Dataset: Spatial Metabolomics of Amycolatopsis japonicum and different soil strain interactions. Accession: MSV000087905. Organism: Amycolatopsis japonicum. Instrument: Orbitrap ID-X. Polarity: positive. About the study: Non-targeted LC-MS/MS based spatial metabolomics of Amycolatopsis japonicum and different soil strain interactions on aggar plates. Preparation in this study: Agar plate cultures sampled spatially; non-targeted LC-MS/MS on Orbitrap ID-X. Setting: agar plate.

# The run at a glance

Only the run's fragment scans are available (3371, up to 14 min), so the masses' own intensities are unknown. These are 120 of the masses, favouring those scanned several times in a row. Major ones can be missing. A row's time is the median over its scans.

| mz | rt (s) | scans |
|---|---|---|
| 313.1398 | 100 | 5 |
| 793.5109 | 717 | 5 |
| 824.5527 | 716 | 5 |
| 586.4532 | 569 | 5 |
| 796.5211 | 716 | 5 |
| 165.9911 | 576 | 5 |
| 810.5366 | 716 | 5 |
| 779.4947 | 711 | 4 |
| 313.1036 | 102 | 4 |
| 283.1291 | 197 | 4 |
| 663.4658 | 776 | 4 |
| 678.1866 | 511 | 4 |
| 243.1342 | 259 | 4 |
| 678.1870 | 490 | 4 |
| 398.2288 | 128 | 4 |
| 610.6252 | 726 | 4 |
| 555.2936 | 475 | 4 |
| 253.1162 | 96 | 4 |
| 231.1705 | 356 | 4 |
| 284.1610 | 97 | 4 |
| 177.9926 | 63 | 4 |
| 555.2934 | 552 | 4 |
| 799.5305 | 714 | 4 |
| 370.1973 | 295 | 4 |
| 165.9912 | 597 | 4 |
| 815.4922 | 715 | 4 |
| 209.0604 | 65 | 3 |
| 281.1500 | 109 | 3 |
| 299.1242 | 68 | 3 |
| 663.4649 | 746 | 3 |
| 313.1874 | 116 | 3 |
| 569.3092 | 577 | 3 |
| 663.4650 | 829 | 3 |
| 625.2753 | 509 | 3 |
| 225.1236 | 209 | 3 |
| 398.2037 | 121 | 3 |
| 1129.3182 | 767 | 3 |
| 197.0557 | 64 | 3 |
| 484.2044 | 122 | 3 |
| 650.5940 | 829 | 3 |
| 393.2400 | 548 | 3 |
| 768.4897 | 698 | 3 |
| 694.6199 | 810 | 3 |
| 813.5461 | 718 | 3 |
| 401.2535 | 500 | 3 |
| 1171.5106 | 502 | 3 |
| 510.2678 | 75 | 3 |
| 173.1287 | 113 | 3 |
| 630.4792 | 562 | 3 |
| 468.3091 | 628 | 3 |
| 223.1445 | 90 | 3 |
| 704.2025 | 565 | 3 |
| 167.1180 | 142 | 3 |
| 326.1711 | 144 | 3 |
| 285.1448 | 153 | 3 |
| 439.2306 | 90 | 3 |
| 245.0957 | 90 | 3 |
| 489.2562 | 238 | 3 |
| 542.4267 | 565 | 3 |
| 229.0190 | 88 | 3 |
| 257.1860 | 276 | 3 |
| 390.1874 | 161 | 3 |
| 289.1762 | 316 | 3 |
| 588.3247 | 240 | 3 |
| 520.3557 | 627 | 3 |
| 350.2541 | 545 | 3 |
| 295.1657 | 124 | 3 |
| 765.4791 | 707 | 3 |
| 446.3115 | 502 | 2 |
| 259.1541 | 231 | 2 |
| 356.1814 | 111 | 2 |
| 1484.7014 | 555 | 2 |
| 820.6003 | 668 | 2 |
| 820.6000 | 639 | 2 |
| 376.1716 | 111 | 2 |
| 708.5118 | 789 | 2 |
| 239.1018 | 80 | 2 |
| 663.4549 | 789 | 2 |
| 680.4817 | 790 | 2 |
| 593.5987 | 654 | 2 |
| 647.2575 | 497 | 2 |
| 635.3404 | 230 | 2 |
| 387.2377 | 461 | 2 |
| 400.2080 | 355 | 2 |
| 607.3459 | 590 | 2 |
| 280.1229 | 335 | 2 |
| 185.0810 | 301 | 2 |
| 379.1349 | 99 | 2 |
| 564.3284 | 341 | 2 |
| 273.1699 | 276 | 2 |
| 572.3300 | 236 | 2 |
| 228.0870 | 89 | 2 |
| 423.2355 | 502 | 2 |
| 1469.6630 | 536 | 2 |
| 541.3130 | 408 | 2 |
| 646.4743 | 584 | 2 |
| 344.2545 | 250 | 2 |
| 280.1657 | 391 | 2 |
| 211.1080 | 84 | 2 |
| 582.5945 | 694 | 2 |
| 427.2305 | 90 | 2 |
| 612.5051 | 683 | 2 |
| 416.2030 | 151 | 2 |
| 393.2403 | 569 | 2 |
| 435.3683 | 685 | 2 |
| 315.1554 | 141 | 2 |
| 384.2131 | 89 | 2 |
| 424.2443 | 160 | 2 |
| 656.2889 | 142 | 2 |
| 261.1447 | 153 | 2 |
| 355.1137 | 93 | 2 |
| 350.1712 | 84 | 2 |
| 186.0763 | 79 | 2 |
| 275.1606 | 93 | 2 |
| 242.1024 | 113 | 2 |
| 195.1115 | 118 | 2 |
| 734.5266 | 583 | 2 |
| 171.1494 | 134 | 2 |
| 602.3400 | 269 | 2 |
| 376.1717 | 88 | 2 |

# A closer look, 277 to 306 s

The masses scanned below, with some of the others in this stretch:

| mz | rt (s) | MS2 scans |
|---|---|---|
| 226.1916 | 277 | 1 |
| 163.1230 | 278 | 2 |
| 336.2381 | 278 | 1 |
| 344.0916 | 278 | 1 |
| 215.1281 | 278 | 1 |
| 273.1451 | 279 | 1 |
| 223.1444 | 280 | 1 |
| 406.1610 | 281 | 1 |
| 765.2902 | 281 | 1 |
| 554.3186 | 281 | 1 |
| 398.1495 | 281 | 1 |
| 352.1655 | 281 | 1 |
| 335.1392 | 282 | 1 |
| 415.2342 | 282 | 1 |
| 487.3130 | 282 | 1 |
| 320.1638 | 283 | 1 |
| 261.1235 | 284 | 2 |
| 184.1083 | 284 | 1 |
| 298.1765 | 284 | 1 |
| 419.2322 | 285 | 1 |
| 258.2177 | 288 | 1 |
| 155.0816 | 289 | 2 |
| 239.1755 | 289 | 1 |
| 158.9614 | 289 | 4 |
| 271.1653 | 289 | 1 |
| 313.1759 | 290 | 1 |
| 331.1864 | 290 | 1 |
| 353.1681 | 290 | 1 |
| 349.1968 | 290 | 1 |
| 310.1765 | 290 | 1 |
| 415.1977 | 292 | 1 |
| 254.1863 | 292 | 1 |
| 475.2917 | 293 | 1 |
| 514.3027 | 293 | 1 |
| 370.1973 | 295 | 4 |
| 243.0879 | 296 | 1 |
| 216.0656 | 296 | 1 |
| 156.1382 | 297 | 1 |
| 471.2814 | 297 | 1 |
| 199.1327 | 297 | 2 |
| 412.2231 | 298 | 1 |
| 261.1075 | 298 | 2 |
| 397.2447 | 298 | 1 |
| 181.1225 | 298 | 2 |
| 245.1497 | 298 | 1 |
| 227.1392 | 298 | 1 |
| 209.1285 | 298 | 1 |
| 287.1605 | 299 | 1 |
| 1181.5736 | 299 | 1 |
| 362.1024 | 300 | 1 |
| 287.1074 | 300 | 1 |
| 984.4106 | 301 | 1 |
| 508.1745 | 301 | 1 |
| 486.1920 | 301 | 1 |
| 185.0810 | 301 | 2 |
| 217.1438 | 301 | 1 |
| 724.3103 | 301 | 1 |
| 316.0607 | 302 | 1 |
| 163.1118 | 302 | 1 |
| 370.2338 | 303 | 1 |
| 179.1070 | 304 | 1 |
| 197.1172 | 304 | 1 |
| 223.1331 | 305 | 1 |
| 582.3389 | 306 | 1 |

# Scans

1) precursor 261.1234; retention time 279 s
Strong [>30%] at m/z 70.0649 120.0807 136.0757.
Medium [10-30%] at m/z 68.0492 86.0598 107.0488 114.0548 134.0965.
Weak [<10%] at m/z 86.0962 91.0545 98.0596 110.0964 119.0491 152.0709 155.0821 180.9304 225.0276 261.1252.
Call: Composition C14H17N2O3+; not identified further. Class: Carboxylic acids and derivatives.
Fragment ions: m/z 261.1252 C14H17N2O3+ precursor | m/z 155.0821 C7H11N2O2+ (loss of C7H6O) | m/z 152.0709 C8H10NO2+ (loss of C6H7NO) | m/z 136.0757 C8H10NO+ (loss of C6H7NO2) | m/z 134.0965 C9H12N+ (loss of C5H5NO3) | m/z 120.0807 C8H10N+ (loss of C6H7NO3) | m/z 119.0491 C8H7O+ (loss of C6H10N2O2) | m/z 114.0548 C5H8NO2+ (loss of C9H9NO) | m/z 110.0964 C7H12N+ (loss of C7H5NO3) | m/z 107.0488 C7H7O+ (loss of C7H10N2O2) | m/z 98.0596 C5H8NO+ (loss of C9H9NO2) | m/z 91.0545 C7H7+ (loss of C7H10N2O3) | m/z 86.0962 C5H12N+ (loss of C9H5NO3) | m/z 86.0598 C4H8NO+ (loss of C10H9NO2) | m/z 70.0649 C4H8N+ (loss of C10H9NO3) | m/z 68.0492 C4H6N+ (loss of C10H11NO3)

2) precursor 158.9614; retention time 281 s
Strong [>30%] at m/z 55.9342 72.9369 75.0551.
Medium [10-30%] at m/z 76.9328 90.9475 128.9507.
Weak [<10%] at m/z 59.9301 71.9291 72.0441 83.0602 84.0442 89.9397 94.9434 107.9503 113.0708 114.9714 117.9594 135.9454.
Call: Likely salt cluster ion.

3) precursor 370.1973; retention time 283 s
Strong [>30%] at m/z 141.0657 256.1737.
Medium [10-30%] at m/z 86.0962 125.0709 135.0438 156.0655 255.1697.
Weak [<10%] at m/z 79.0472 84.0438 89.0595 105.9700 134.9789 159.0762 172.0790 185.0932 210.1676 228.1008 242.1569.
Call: Tentative composition C17H28N3O6+.
Fragment ions: m/z 255.1697 C13H23N2O3+ (loss of C4H5NO3) | m/z 228.1008 C14H14NO2+ | m/z 159.0762 C6H11N2O3+ | m/z 156.0655 C7H10NO3+ | m/z 141.0657 C6H9N2O2+ | m/z 135.0438 C8H7O2+ | m/z 125.0709 C6H9N2O+ | m/z 89.0595 C4H9O2+ | m/z 86.0962 C5H12N+ | m/z 84.0438 C4H6NO+

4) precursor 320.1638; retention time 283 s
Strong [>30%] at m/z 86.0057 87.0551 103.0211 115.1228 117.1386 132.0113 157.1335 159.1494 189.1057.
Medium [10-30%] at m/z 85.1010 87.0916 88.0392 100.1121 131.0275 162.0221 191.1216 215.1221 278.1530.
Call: C13H26N3O4S+; most likely C13H25N3O4S as [M+H]+. No structure assigned.
Fragment ions: m/z 278.1530 C11H24N3O3S+ (loss of C2H2O) | m/z 215.1221 C10H19N2OS+ (loss of C3H7NO3) | m/z 191.1216 C8H19N2OS+ (loss of C5H7NO3) | m/z 189.1057 C8H17N2OS+ (loss of C5H9NO3) | m/z 162.0221 C5H8NO3S+ (loss of C8H18N2O) | m/z 159.1494 C8H19N2O+ (loss of C5H7NO3S) | m/z 157.1335 C8H17N2O+ (loss of C5H9NO3S) | m/z 132.0113 C4H6NO2S+ (loss of C9H20N2O2) | m/z 131.0275 C4H7N2OS+ (loss of C9H19NO3) | m/z 117.1386 C6H17N2+ | m/z 115.1228 C6H15N2+ | m/z 103.0211 C4H7OS+ | m/z 100.1121 C6H14N+ | m/z 88.0392 C3H6NO2+ | m/z 87.0916 C4H11N2+ | m/z 87.0551 C3H7N2O+ | m/z 86.0057 C3H4NS+ | m/z 85.1010 C6H13+

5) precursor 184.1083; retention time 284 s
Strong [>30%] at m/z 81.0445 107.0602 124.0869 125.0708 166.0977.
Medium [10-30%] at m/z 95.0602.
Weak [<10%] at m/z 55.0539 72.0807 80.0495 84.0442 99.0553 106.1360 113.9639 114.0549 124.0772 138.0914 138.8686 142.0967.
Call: Level 3: related to the [M+H]+ ion of Histidinol, NC(CO)Cc1cnc[nH]1, with +C2H2O (+42.0106 Da). That gives C8H13N3O2 ([M+H]+). The scaffold is a hypothesis.
Fragment ions: m/z 166.0977 C8H12N3O+ (loss of H2O) | m/z 142.0967 C6H12N3O+ (loss of C2H2O) | m/z 125.0708 C6H9N2O+ (loss of C2H5NO) | m/z 124.0869 C6H10N3+ (loss of C2H4O2) | m/z 107.0602 C6H7N2+ (loss of C2H7NO2) | m/z 99.0553 C4H7N2O+ (loss of C4H7NO) | m/z 95.0602 C5H7N2+ (loss of C3H7NO2) | m/z 81.0445 C4H5N2+ (loss of C4H9NO2) | m/z 80.0495 C5H6N+ (loss of C3H8N2O2)

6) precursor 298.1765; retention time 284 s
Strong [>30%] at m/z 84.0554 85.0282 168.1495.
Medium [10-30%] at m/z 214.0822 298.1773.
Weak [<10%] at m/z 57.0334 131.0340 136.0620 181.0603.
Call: C14H24N3O4+ fits the precursor's mass; [M+H]+ of C14H23N3O4. Structure not assigned.
Fragment ions: m/z 298.1773 C14H24N3O4+ precursor | m/z 214.0822 C8H12N3O4+ (loss of C6H12) | m/z 168.1495 C9H18N3+ (loss of C5H6O4) | m/z 131.0340 C5H7O4+ (loss of C9H17N3) | m/z 85.0282 C4H5O2+ | m/z 84.0554 C3H6N3+ | m/z 57.0334 C3H5O+

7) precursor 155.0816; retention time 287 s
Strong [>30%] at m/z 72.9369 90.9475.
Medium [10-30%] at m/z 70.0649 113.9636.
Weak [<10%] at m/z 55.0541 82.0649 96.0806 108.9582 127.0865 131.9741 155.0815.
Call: Tentative composition C7H11N2O2+. Some main peaks are unassigned, so the spectrum may be mixed.

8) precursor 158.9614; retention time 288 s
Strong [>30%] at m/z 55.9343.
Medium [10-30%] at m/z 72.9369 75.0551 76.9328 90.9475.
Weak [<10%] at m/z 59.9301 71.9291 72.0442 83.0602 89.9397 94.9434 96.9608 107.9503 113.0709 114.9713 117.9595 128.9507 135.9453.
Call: Likely salt cluster ion.

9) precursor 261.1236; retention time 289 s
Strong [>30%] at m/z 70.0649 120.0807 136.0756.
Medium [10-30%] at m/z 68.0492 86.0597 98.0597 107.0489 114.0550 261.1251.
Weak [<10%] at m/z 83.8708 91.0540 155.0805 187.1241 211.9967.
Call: C14H17N2O3+; most likely C14H16N2O3 as [M+H]+. No structure assigned. Class: Carboxylic acids and derivatives.
Fragment ions: m/z 261.1251 C14H17N2O3+ precursor | m/z 155.0805 C7H11N2O2+ (loss of C7H6O) | m/z 136.0756 C8H10NO+ (loss of C6H7NO2) | m/z 120.0807 C8H10N+ (loss of C6H7NO3) | m/z 114.0550 C5H8NO2+ (loss of C9H9NO) | m/z 107.0489 C7H7O+ (loss of C7H10N2O2) | m/z 98.0597 C5H8NO+ (loss of C9H9NO2) | m/z 91.0540 C7H7+ (loss of C7H10N2O3) | m/z 86.0597 C4H8NO+ (loss of C10H9NO2) | m/z 70.0649 C4H8N+ (loss of C10H9NO3) | m/z 68.0492 C4H6N+ (loss of C10H11NO3)

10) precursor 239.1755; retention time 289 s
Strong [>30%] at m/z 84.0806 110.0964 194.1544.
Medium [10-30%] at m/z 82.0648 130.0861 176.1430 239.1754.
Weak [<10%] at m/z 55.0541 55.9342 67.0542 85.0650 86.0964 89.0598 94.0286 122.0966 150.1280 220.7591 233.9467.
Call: Composition C13H23N2O2+; not identified further. Class: Carboxylic acids and derivatives.
Fragment ions: m/z 239.1754 C13H23N2O2+ precursor | m/z 194.1544 C12H20NO+ (loss of CH3NO) | m/z 176.1430 C12H18N+ (loss of CH5NO2) | m/z 150.1280 C10H16N+ (loss of C3H7NO2) | m/z 130.0861 C6H12NO2+ (loss of C7H11N) | m/z 122.0966 C8H12N+ (loss of C5H11NO2) | m/z 110.0964 C7H12N+ (loss of C6H11NO2) | m/z 94.0286 C5H4NO+ (loss of C8H19NO) | m/z 86.0964 C5H12N+ (loss of C8H11NO2) | m/z 85.0650 C5H9O+ (loss of C8H14N2O) | m/z 84.0806 C5H10N+ (loss of C8H13NO2) | m/z 82.0648 C5H8N+ (loss of C8H15NO2) | m/z 67.0542 C5H7+ (loss of C8H16N2O2)

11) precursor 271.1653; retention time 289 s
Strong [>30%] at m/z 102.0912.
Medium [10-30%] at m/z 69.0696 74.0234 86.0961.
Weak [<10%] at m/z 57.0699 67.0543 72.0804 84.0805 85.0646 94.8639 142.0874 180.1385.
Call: C13H23N2O4+ fits the precursor's mass; [M+H]+ of C13H22N2O4. Structure not assigned.
Fragment ions: m/z 180.1385 C11H18NO+ (loss of C2H5NO3) | m/z 102.0912 C5H12NO+ (loss of C8H11NO3) | m/z 86.0961 C5H12N+ (loss of C8H11NO4) | m/z 85.0646 C5H9O+ (loss of C8H14N2O3) | m/z 84.0805 C5H10N+ (loss of C8H13NO4) | m/z 74.0234 C2H4NO2+ (loss of C11H19NO2) | m/z 72.0804 C4H10N+ (loss of C9H13NO4) | m/z 69.0696 C5H9+ | m/z 67.0543 C5H7+

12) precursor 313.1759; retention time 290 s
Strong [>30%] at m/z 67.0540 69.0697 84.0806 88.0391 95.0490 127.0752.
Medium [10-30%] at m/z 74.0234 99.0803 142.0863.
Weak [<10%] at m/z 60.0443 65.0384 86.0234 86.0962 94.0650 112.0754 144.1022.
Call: C15H25N2O5+; most likely C15H24N2O5 as [M+H]+. No structure assigned.
Fragment ions: m/z 142.0863 C7H12NO2+ (loss of C8H13NO3) | m/z 127.0752 C7H11O2+ (loss of C8H14N2O3) | m/z 99.0803 C6H11O+ | m/z 95.0490 C6H7O+ | m/z 88.0391 C3H6NO2+ | m/z 86.0962 C5H12N+ | m/z 86.0234 C3H4NO2+ | m/z 84.0806 C5H10N+ | m/z 74.0234 C2H4NO2+ | m/z 69.0697 C5H9+ | m/z 67.0540 C5H7+

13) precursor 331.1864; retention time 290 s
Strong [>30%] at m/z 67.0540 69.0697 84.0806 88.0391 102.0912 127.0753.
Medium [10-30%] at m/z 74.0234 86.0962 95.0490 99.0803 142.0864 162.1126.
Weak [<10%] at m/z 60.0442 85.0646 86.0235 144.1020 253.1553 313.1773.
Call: C15H27N2O6+; most likely C15H26N2O6 as [M+H]+. No structure assigned. Class: Carboxylic acids and derivatives.
Fragment ions: m/z 162.1126 C7H16NO3+ (loss of C8H11NO3) | m/z 144.1020 C7H14NO2+ (loss of C8H13NO4) | m/z 142.0864 C7H12NO2+ (loss of C8H15NO4) | m/z 127.0753 C7H11O2+ | m/z 102.0912 C5H12NO+ | m/z 99.0803 C6H11O+ | m/z 95.0490 C6H7O+ | m/z 88.0391 C3H6NO2+ | m/z 86.0962 C5H12N+ | m/z 86.0235 C3H4NO2+ | m/z 84.0806 C5H10N+ | m/z 74.0234 C2H4NO2+ | m/z 69.0697 C5H9+ | m/z 67.0540 C5H7+

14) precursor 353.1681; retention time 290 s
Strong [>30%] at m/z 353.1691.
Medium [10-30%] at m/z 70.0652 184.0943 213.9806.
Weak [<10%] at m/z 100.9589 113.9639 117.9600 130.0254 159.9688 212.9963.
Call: Comes out with scan 13, and the two masses fit one molecule, C15H26N2O6, as [M+H]+ there and [M+Na]+ here. The ion is then C15H26N2NaO6+.

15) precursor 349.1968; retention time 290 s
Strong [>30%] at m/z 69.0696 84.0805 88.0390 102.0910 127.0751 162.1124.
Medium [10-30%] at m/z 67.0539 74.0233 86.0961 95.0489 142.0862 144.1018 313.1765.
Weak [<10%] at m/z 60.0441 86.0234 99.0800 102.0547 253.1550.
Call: Composition C15H29N2O7+; not identified further. Another ion of the same compound would help confirm this.
Fragment ions: m/z 313.1765 C15H25N2O5+ (loss of 2 H2O) | m/z 253.1550 C13H21N2O3+ | m/z 162.1124 C7H16NO3+ (loss of C8H13NO4) | m/z 144.1018 C7H14NO2+ | m/z 142.0862 C7H12NO2+ | m/z 127.0751 C7H11O2+ | m/z 102.0910 C5H12NO+ | m/z 102.0547 C4H8NO2+ | m/z 99.0800 C6H11O+ | m/z 95.0489 C6H7O+ | m/z 88.0390 C3H6NO2+ | m/z 86.0961 C5H12N+ | m/z 86.0234 C3H4NO2+ | m/z 84.0805 C5H10N+ | m/z 74.0233 C2H4NO2+ | m/z 69.0696 C5H9+ | m/z 67.0539 C5H7+ | m/z 60.0441 C2H6NO+

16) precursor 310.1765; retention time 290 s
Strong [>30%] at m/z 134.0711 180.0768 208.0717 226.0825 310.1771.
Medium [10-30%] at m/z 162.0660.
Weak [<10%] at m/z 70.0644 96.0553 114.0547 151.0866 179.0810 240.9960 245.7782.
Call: C15H24N3O4+; most likely C15H23N3O4 as [M+H]+. No structure assigned.
Fragment ions: m/z 310.1771 C15H24N3O4+ precursor | m/z 226.0825 C9H12N3O4+ (loss of C6H12) | m/z 208.0717 C9H10N3O3+ (loss of C6H14O) | m/z 180.0768 C8H10N3O2+ (loss of C7H14O2) | m/z 162.0660 C8H8N3O+ (loss of C7H16O3) | m/z 134.0711 C7H8N3+ (loss of C8H16O4) | m/z 96.0553 C4H6N3+

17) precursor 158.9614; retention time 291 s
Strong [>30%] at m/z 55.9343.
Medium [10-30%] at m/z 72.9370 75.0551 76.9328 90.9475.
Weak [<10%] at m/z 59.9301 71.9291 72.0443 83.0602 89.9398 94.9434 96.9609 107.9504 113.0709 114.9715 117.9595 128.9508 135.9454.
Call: Likely salt cluster ion.

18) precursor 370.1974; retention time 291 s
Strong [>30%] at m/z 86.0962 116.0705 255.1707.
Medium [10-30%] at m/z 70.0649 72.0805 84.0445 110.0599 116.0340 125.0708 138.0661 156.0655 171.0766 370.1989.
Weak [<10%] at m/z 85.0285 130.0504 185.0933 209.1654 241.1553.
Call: Tentative composition C17H28N3O6+. This scan alone may not settle the call.
Fragment ions: m/z 370.1989 C17H28N3O6+ precursor | m/z 255.1707 C13H23N2O3+ (loss of C4H5NO3) | m/z 241.1553 C12H21N2O3+ (loss of C5H7NO3) | m/z 209.1654 C12H21N2O+ (loss of C5H7NO5) | m/z 171.0766 C7H11N2O3+ (loss of C10H17NO3) | m/z 156.0655 C7H10NO3+ | m/z 138.0661 C6H8N3O+ | m/z 130.0504 C5H8NO3+ | m/z 125.0708 C6H9N2O+ | m/z 116.0705 C5H10NO2+ | m/z 116.0340 C4H6NO3+ | m/z 110.0599 C6H8NO+ | m/z 86.0962 C5H12N+ | m/z 85.0285 C4H5O2+ | m/z 84.0445 C4H6NO+ | m/z 72.0805 C4H10N+ | m/z 70.0649 C4H8N+

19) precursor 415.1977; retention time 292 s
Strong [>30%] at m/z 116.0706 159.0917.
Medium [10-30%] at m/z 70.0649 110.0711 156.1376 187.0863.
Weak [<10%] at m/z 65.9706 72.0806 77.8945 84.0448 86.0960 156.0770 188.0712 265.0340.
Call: C21H27N4O5+; most likely C21H26N4O5 as [M+H]+. No structure assigned.
Fragment ions: m/z 188.0712 C11H10NO2+ | m/z 187.0863 C11H11N2O+ | m/z 159.0917 C10H11N2+ | m/z 156.1376 C9H18NO+ | m/z 156.0770 C6H10N3O2+ | m/z 116.0706 C5H10NO2+ | m/z 110.0711 C5H8N3+ | m/z 86.0960 C5H12N+ | m/z 84.0448 C4H6NO+ | m/z 72.0806 C4H10N+ | m/z 70.0649 C4H8N+

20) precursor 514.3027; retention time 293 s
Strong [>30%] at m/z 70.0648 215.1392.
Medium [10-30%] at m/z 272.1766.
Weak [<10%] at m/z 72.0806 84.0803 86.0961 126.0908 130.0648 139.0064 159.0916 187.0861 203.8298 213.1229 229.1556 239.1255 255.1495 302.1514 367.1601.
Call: C27H40N5O5+; most likely C27H39N5O5 as [M+H]+. No structure assigned.
Fragment ions: m/z 255.1495 C16H19N2O+ | m/z 215.1392 C10H19N2O3+ | m/z 159.0916 C10H11N2+ | m/z 130.0648 C9H8N+ | m/z 126.0908 C7H12NO+ | m/z 86.0961 C5H12N+ | m/z 84.0803 C5H10N+ | m/z 70.0648 C4H8N+
Chance of each structure for C27H39N5O5 [M+H]+: CCC(C)C(NC(=O)C(N)Cc1c[nH]c2ccccc12)C(=O)N1CCCC1C(=O)NC(C(=O)O)C(C)C (in silico) (7%) | CC(C)CC(NC(=O)C(N)Cc1c[nH]c2ccccc12)C(=O)N1CCCC1C(=O)NC(C(=O)O)C(C)C (in silico) (5%) | other (88%)

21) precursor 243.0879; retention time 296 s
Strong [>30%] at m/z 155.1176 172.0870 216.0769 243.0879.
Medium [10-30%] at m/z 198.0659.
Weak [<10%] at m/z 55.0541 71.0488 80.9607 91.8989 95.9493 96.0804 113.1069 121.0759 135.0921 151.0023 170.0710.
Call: [M+H]+ of C12H10N4O2; best candidate, uncertain: lumichrome, Cc1cc2nc3[nH]c(=O)[nH]c(=O)c3nc2cc1C. Class: Pteridines and derivatives.
Fragment ions: m/z 243.0879 C12H11N4O2+ precursor | m/z 216.0769 C11H10N3O2+ (loss of HCN) | m/z 198.0659 C11H8N3O+ (loss of CH3NO) | m/z 172.0870 C10H10N3+ (loss of C2HNO2) | m/z 170.0710 C10H8N3+ (loss of C2H3NO2) | m/z 71.0488 C4H7O+ (loss of C8H4N4O) | m/z 55.0541 C4H7+ (loss of C8H4N4O2)
Chance of each structure for C12H10N4O2 [M+H]+: lumichrome, Cc1cc2nc3[nH]c(=O)[nH]c(=O)c3nc2cc1C (56%) | 7,9-dimethyl-1H-benzo[g]pteridine-2,4-dione, Cc1cc(C)c2nc3[nH]c(=O)[nH]c(=O)c3nc2c1 (3%) | other (41%)

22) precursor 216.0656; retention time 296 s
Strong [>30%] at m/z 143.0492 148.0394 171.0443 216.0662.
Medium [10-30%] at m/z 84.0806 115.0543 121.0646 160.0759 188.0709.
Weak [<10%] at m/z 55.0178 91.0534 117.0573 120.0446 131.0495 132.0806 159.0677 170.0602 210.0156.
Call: C12H10NO3+; most likely C12H9NO3 as [M+H]+. No structure assigned.
Fragment ions: m/z 216.0662 C12H10NO3+ precursor | m/z 188.0709 C11H10NO2+ (loss of CO) | m/z 171.0443 C11H7O2+ (loss of CH3NO) | m/z 170.0602 C11H8NO+ (loss of CH2O2) | m/z 160.0759 C10H10NO+ (loss of C2O2) | m/z 159.0677 C10H9NO+• | m/z 148.0394 C8H6NO2+ (loss of C4H4O) | m/z 143.0492 C10H7O+ (loss of C2H3NO2) | m/z 132.0806 C9H10N+ (loss of C3O3) | m/z 131.0495 C9H7O+ (loss of C3H3NO2) | m/z 120.0446 C7H6NO+ (loss of C5H4O2) | m/z 117.0573 C8H7N+• | m/z 115.0543 C9H7+ (loss of C3H3NO3) | m/z 91.0534 C7H7+ (loss of C5H3NO3) | m/z 55.0178 C3H3O+ (loss of C9H7NO2)

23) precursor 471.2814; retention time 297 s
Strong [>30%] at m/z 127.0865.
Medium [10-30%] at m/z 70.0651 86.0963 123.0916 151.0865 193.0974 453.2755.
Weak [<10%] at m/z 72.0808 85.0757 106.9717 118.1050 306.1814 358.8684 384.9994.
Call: Tentative composition C22H39N4O7+. This scan alone may not settle the call.
Fragment ions: m/z 306.1814 C16H24N3O3+ (loss of C6H15NO4) | m/z 193.0974 C10H13N2O2+ | m/z 151.0865 C8H11N2O+ | m/z 127.0865 C6H11N2O+ | m/z 123.0916 C7H11N2+ | m/z 86.0963 C5H12N+ | m/z 85.0757 C4H9N2+ | m/z 72.0808 C4H10N+ | m/z 70.0651 C4H8N+

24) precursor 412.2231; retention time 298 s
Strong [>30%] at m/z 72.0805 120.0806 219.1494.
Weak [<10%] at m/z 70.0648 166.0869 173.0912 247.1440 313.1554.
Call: C23H30N3O4+; most likely C23H29N3O4 as [M+H]+. No structure assigned.
Fragment ions: m/z 247.1440 C14H19N2O2+ (loss of C9H11NO2) | m/z 219.1494 C13H19N2O+ (loss of C10H11NO3) | m/z 166.0869 C9H12NO2+ | m/z 120.0806 C8H10N+ | m/z 72.0805 C4H10N+

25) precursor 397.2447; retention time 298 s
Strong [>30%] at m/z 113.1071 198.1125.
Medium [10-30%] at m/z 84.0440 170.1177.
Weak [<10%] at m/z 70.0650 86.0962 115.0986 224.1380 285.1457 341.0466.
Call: Candidate ion formulas, none certain: C19H33N4O5+ 0.55. The first would be C19H32N4O5 as [M+H]+. Assuming C19H33N4O5+: peaks explained: 198.1125 C10H16NO3+, 170.1177 C9H16NO2+, 115.0986 C4H11N4+, 113.1071 C6H13N2+, 86.0962 C5H12N+, 84.0440 C4H6NO+, 70.0650 C4H8N+.

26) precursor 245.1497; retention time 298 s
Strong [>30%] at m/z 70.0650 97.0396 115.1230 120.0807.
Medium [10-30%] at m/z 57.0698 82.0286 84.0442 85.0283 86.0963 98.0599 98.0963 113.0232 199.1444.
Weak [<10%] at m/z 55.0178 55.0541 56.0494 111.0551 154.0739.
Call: Composition C11H21N2O4+; not identified further.
Fragment ions: m/z 199.1444 C10H19N2O2+ (loss of CH2O2) | m/z 120.0807 C8H10N+ | m/z 115.1230 C6H15N2+ (loss of C5H6O4) | m/z 113.0232 C5H5O3+ (loss of C6H16N2O) | m/z 111.0551 C5H7N2O+ (loss of C6H14O3) | m/z 98.0963 C6H12N+ (loss of C5H9NO4) | m/z 98.0599 C5H8NO+ (loss of C6H13NO3) | m/z 97.0396 C4H5N2O+ (loss of C7H16O3) | m/z 86.0963 C5H12N+ (loss of C6H9NO4) | m/z 85.0283 C4H5O2+ (loss of C7H16N2O2) | m/z 84.0442 C4H6NO+ (loss of C7H15NO3) | m/z 82.0286 C4H4NO+ (loss of C7H17NO3) | m/z 70.0650 C4H8N+ (loss of C7H13NO4) | m/z 57.0698 C4H9+ (loss of C7H12N2O4) | m/z 56.0494 C3H6N+ (loss of C8H15NO4) | m/z 55.0541 C4H7+ (loss of C7H14N2O4) | m/z 55.0178 C3H3O+ (loss of C8H18N2O3)
Chance of each structure for C11H20N2O4 [M+H]+: CCCCCCN=NC(CCC(=O)O)C(=O)O (in silico) (12%) | other (88%)

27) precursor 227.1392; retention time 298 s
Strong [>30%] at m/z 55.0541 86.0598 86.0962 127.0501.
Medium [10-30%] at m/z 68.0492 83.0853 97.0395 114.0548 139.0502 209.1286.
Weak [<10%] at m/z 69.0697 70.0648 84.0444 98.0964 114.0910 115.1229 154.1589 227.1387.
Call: C11H19N2O3+; most likely C11H18N2O3 as [M+H]+. No structure assigned. Class: Carboxylic acids and derivatives.
Fragment ions: m/z 227.1387 C11H19N2O3+ precursor | m/z 209.1286 C11H17N2O2+ (loss of H2O) | m/z 139.0502 C6H7N2O2+ (loss of C5H12O) | m/z 127.0501 C5H7N2O2+ (loss of C6H12O) | m/z 115.1229 C6H15N2+ (loss of C5H4O3) | m/z 114.0910 C6H12NO+ (loss of C5H7NO2) | m/z 114.0548 C5H8NO2+ (loss of C6H11NO) | m/z 98.0964 C6H12N+ (loss of C5H7NO3) | m/z 97.0395 C4H5N2O+ (loss of C7H14O2) | m/z 86.0962 C5H12N+ (loss of C6H7NO3) | m/z 86.0598 C4H8NO+ (loss of C7H11NO2) | m/z 84.0444 C4H6NO+ (loss of C7H13NO2) | m/z 83.0853 C6H11+ (loss of C5H8N2O3) | m/z 70.0648 C4H8N+ (loss of C7H11NO3) | m/z 69.0697 C5H9+ (loss of C6H10N2O3) | m/z 68.0492 C4H6N+ (loss of C7H13NO3) | m/z 55.0541 C4H7+ (loss of C7H12N2O3)
Chance of each structure for C11H18N2O3 [M+H]+: CC(C)CC1NC(=O)C2C(O)CCN2C1=O (19%) | cyclo(2-Hydroxy-Pro-Leu), CC(C)CC1NC(=O)C2(O)CCCN2C1=O (8%) | cyclo(L-Leu-L-4-Hyp), CC(C)CC1NC(=O)C2CC(O)CN2C1=O (7%) | CCC(C)C1NC(=O)C2C(O)CCN2C1=O (7%) | CC(C)CC1N=C(O)C2CCC(O)N2C1=O (6%) | other (53%)

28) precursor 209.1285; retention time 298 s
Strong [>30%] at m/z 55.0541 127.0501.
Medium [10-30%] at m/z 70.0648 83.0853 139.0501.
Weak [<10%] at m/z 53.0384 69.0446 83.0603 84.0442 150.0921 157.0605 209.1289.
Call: Composition C11H17N2O2+; not identified further.
Fragment ions: m/z 209.1289 C11H17N2O2+ precursor | m/z 139.0501 C6H7N2O2+ (loss of C5H10) | m/z 127.0501 C5H7N2O2+ (loss of C6H10) | m/z 84.0442 C4H6NO+ (loss of C7H11NO) | m/z 83.0853 C6H11+ (loss of C5H6N2O2) | m/z 70.0648 C4H8N+ (loss of C7H9NO2) | m/z 55.0541 C4H7+ (loss of C7H10N2O2)

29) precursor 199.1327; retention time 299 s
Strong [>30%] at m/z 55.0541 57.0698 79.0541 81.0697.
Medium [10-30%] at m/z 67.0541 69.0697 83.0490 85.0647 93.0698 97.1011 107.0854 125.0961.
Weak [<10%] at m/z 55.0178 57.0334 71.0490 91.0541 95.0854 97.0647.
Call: Composition C11H19O3+; not identified further.
Fragment ions: m/z 125.0961 C8H13O+ (loss of C3H6O2) | m/z 107.0854 C8H11+ (loss of C3H8O3) | m/z 97.1011 C7H13+ (loss of C4H6O3) | m/z 97.0647 C6H9O+ (loss of C5H10O2) | m/z 95.0854 C7H11+ (loss of C4H8O3) | m/z 93.0698 C7H9+ (loss of C4H10O3) | m/z 91.0541 C7H7+ | m/z 85.0647 C5H9O+ (loss of C6H10O2) | m/z 83.0490 C5H7O+ (loss of C6H12O2) | m/z 81.0697 C6H9+ (loss of C5H10O3) | m/z 79.0541 C6H7+ (loss of C5H12O3) | m/z 71.0490 C4H7O+ (loss of C7H12O2) | m/z 69.0697 C5H9+ (loss of C6H10O3) | m/z 67.0541 C5H7+ (loss of C6H12O3) | m/z 57.0698 C4H9+ (loss of C7H10O3) | m/z 57.0334 C3H5O+ (loss of C8H14O2) | m/z 55.0541 C4H7+ (loss of C7H12O3) | m/z 55.0178 C3H3O+ (loss of C8H16O2)

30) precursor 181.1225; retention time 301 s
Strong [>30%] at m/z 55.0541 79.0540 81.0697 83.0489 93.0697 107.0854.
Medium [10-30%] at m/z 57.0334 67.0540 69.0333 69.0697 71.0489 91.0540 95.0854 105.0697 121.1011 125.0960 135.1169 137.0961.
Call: Composition C11H17O2+; not identified further.
Fragment ions: m/z 137.0961 C9H13O+ (loss of C2H4O) | m/z 135.1169 C10H15+ (loss of CH2O2) | m/z 125.0960 C8H13O+ (loss of C3H4O) | m/z 121.1011 C9H13+ (loss of C2H4O2) | m/z 107.0854 C8H11+ (loss of C3H6O2) | m/z 105.0697 C8H9+ (loss of C3H8O2) | m/z 95.0854 C7H11+ (loss of C4H6O2) | m/z 93.0697 C7H9+ (loss of C4H8O2) | m/z 91.0540 C7H7+ (loss of C4H10O2) | m/z 83.0489 C5H7O+ (loss of C6H10O) | m/z 81.0697 C6H9+ (loss of C5H8O2) | m/z 79.0540 C6H7+ (loss of C5H10O2) | m/z 71.0489 C4H7O+ (loss of C7H10O) | m/z 69.0697 C5H9+ (loss of C6H8O2) | m/z 69.0333 C4H5O+ (loss of C7H12O) | m/z 67.0540 C5H7+ (loss of C6H10O2) | m/z 57.0334 C3H5O+ (loss of C8H12O) | m/z 55.0541 C4H7+ (loss of C7H10O2)

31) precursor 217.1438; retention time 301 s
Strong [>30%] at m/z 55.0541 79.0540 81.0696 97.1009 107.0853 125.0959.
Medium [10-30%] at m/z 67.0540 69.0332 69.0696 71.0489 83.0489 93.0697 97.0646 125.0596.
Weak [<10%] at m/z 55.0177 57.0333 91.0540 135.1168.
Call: A weak lead: MG 8:0;O, C11H22O5, [M+H-H2O]+.
Fragment ions: m/z 135.1168 C10H15+ | m/z 125.0959 C8H13O+ (loss of C3H8O3) | m/z 107.0853 C8H11+ | m/z 97.1009 C7H13+ (loss of C4H8O4) | m/z 97.0646 C6H9O+ (loss of C5H12O3) | m/z 93.0697 C7H9+ | m/z 91.0540 C7H7+ | m/z 83.0489 C5H7O+ (loss of C6H14O3) | m/z 81.0696 C6H9+ (loss of C5H12O4) | m/z 79.0540 C6H7+ | m/z 71.0489 C4H7O+ (loss of C7H14O3) | m/z 69.0696 C5H9+ (loss of C6H12O4) | m/z 69.0332 C4H5O+ (loss of C7H16O3) | m/z 67.0540 C5H7+ (loss of C6H14O4) | m/z 57.0333 C3H5O+ (loss of C8H16O3) | m/z 55.0541 C4H7+ (loss of C7H14O4) | m/z 55.0177 C3H3O+ (loss of C8H18O3)

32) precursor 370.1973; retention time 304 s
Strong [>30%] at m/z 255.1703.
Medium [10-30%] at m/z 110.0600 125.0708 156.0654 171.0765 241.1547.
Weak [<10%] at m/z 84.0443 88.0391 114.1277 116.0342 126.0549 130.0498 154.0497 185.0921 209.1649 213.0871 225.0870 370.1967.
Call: Neutral losses: C5H7NO3 to 241.1547. Candidate ion formulas, none certain: C17H28N3O6+ 0.75. The first would be C17H27N3O6 as [M+H]+. Assuming C17H28N3O6+: fragment formulas: 255.1703 C13H23N2O3+, 241.1547 C12H21N2O3+, 225.0870 C10H13N2O4+, 213.0871 C9H13N2O4+, 209.1649 C12H21N2O+, 185.0921 C8H13N2O3+, 171.0765 C7H11N2O3+, 156.0654 C7H10NO3+, 130.0498 C5H8NO3+, 126.0549 C6H8NO2+, 125.0708 C6H9N2O+, 116.0342 C4H6NO3+, 114.1277 C7H16N+, 110.0600 C6H8NO+, 88.0391 C3H6NO2+, 84.0443 C4H6NO+.

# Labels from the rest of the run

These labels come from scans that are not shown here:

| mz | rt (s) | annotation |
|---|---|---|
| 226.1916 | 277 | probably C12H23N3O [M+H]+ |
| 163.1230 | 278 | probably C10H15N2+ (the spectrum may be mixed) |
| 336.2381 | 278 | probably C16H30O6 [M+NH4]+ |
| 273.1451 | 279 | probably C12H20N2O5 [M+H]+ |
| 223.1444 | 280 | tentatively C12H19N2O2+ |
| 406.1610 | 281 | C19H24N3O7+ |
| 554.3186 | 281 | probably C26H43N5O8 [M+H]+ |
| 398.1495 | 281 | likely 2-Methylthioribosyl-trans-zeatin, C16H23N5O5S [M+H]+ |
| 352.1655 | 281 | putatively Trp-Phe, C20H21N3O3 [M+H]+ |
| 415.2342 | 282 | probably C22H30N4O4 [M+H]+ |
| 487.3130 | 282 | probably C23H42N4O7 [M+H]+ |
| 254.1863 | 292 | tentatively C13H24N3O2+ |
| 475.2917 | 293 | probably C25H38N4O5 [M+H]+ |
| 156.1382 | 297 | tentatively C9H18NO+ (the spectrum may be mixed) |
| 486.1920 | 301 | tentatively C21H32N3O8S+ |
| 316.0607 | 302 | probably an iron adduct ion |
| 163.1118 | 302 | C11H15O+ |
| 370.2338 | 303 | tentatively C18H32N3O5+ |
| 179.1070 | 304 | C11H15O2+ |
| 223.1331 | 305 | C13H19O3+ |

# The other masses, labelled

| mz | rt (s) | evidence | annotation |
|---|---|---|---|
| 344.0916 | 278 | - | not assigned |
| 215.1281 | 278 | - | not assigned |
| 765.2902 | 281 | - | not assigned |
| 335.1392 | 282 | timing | probably [M+H-NH3]+ of the molecule that gives 352.1655 (putatively Trp-Phe) |
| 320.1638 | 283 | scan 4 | probably C13H25N3O4S [M+H]+ |
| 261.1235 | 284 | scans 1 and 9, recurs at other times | probably C14H16N2O3 [M+H]+ (perhaps background, or a peak's tail) |
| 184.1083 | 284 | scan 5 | probably C8H13N3O2 [M+H]+ |
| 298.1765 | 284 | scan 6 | probably C14H23N3O4 [M+H]+ |
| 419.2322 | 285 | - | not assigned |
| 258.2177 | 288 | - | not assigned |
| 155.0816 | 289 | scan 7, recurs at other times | tentatively C7H11N2O2+ (the spectrum may be mixed) (perhaps background, or a peak's tail) |
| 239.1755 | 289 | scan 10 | C13H23N2O2+ |
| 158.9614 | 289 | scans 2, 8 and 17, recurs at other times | probably a salt cluster ion (perhaps background, or a peak's tail) |
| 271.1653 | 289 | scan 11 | probably C13H22N2O4 [M+H]+ |
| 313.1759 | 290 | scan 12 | probably C15H24N2O5 [M+H]+ |
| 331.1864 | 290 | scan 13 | probably C15H26N2O6 [M+H]+ |
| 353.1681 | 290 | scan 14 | probably C15H26N2NaO6+ |
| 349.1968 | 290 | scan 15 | probably C15H29N2O7+ |
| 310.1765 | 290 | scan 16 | probably C15H23N3O4 [M+H]+ |
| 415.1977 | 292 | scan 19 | probably C21H26N4O5 [M+H]+ |
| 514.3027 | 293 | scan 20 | probably C27H39N5O5 [M+H]+ |
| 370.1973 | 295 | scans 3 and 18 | tentatively C17H28N3O6+ |
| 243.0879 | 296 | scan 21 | tentatively lumichrome, C12H10N4O2 [M+H]+ |
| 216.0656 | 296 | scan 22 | probably C12H9NO3 [M+H]+ |
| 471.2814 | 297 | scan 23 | tentatively C22H39N4O7+ |
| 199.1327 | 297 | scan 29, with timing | probably [M+H-2H2O]+ of the molecule that gives 217.1438 (tentatively MG 8:0;O) |
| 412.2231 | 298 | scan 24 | probably C23H29N3O4 [M+H]+ |
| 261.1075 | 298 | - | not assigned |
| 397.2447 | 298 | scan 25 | not assigned |
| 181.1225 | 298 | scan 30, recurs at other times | C11H17O2+ (perhaps background, or a peak's tail) |
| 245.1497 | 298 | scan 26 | C11H21N2O4+ |
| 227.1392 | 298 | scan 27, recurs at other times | probably C11H18N2O3 [M+H]+ (perhaps background, or a peak's tail) |
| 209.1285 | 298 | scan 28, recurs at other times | C11H17N2O2+ (perhaps background, or a peak's tail) |
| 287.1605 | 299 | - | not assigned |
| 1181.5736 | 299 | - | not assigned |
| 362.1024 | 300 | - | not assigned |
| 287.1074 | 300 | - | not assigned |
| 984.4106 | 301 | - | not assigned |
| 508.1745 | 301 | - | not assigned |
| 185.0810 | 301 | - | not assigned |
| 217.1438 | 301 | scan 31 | tentatively MG 8:0;O, C11H22O5 [M+H-H2O]+ |
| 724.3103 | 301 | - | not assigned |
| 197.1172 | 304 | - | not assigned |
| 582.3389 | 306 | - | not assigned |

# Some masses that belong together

- At 281 s, 2 masses probably come from one molecule, putatively Trp-Phe (C20H21N3O3): 352.1655 [M+H]+ and 335.1392 [M+H-NH3]+.
- At 301 s, 2 masses probably come from one molecule, tentatively MG 8:0;O (C11H22O5): 217.1438 [M+H-H2O]+ and 199.1327 [M+H-2H2O]+.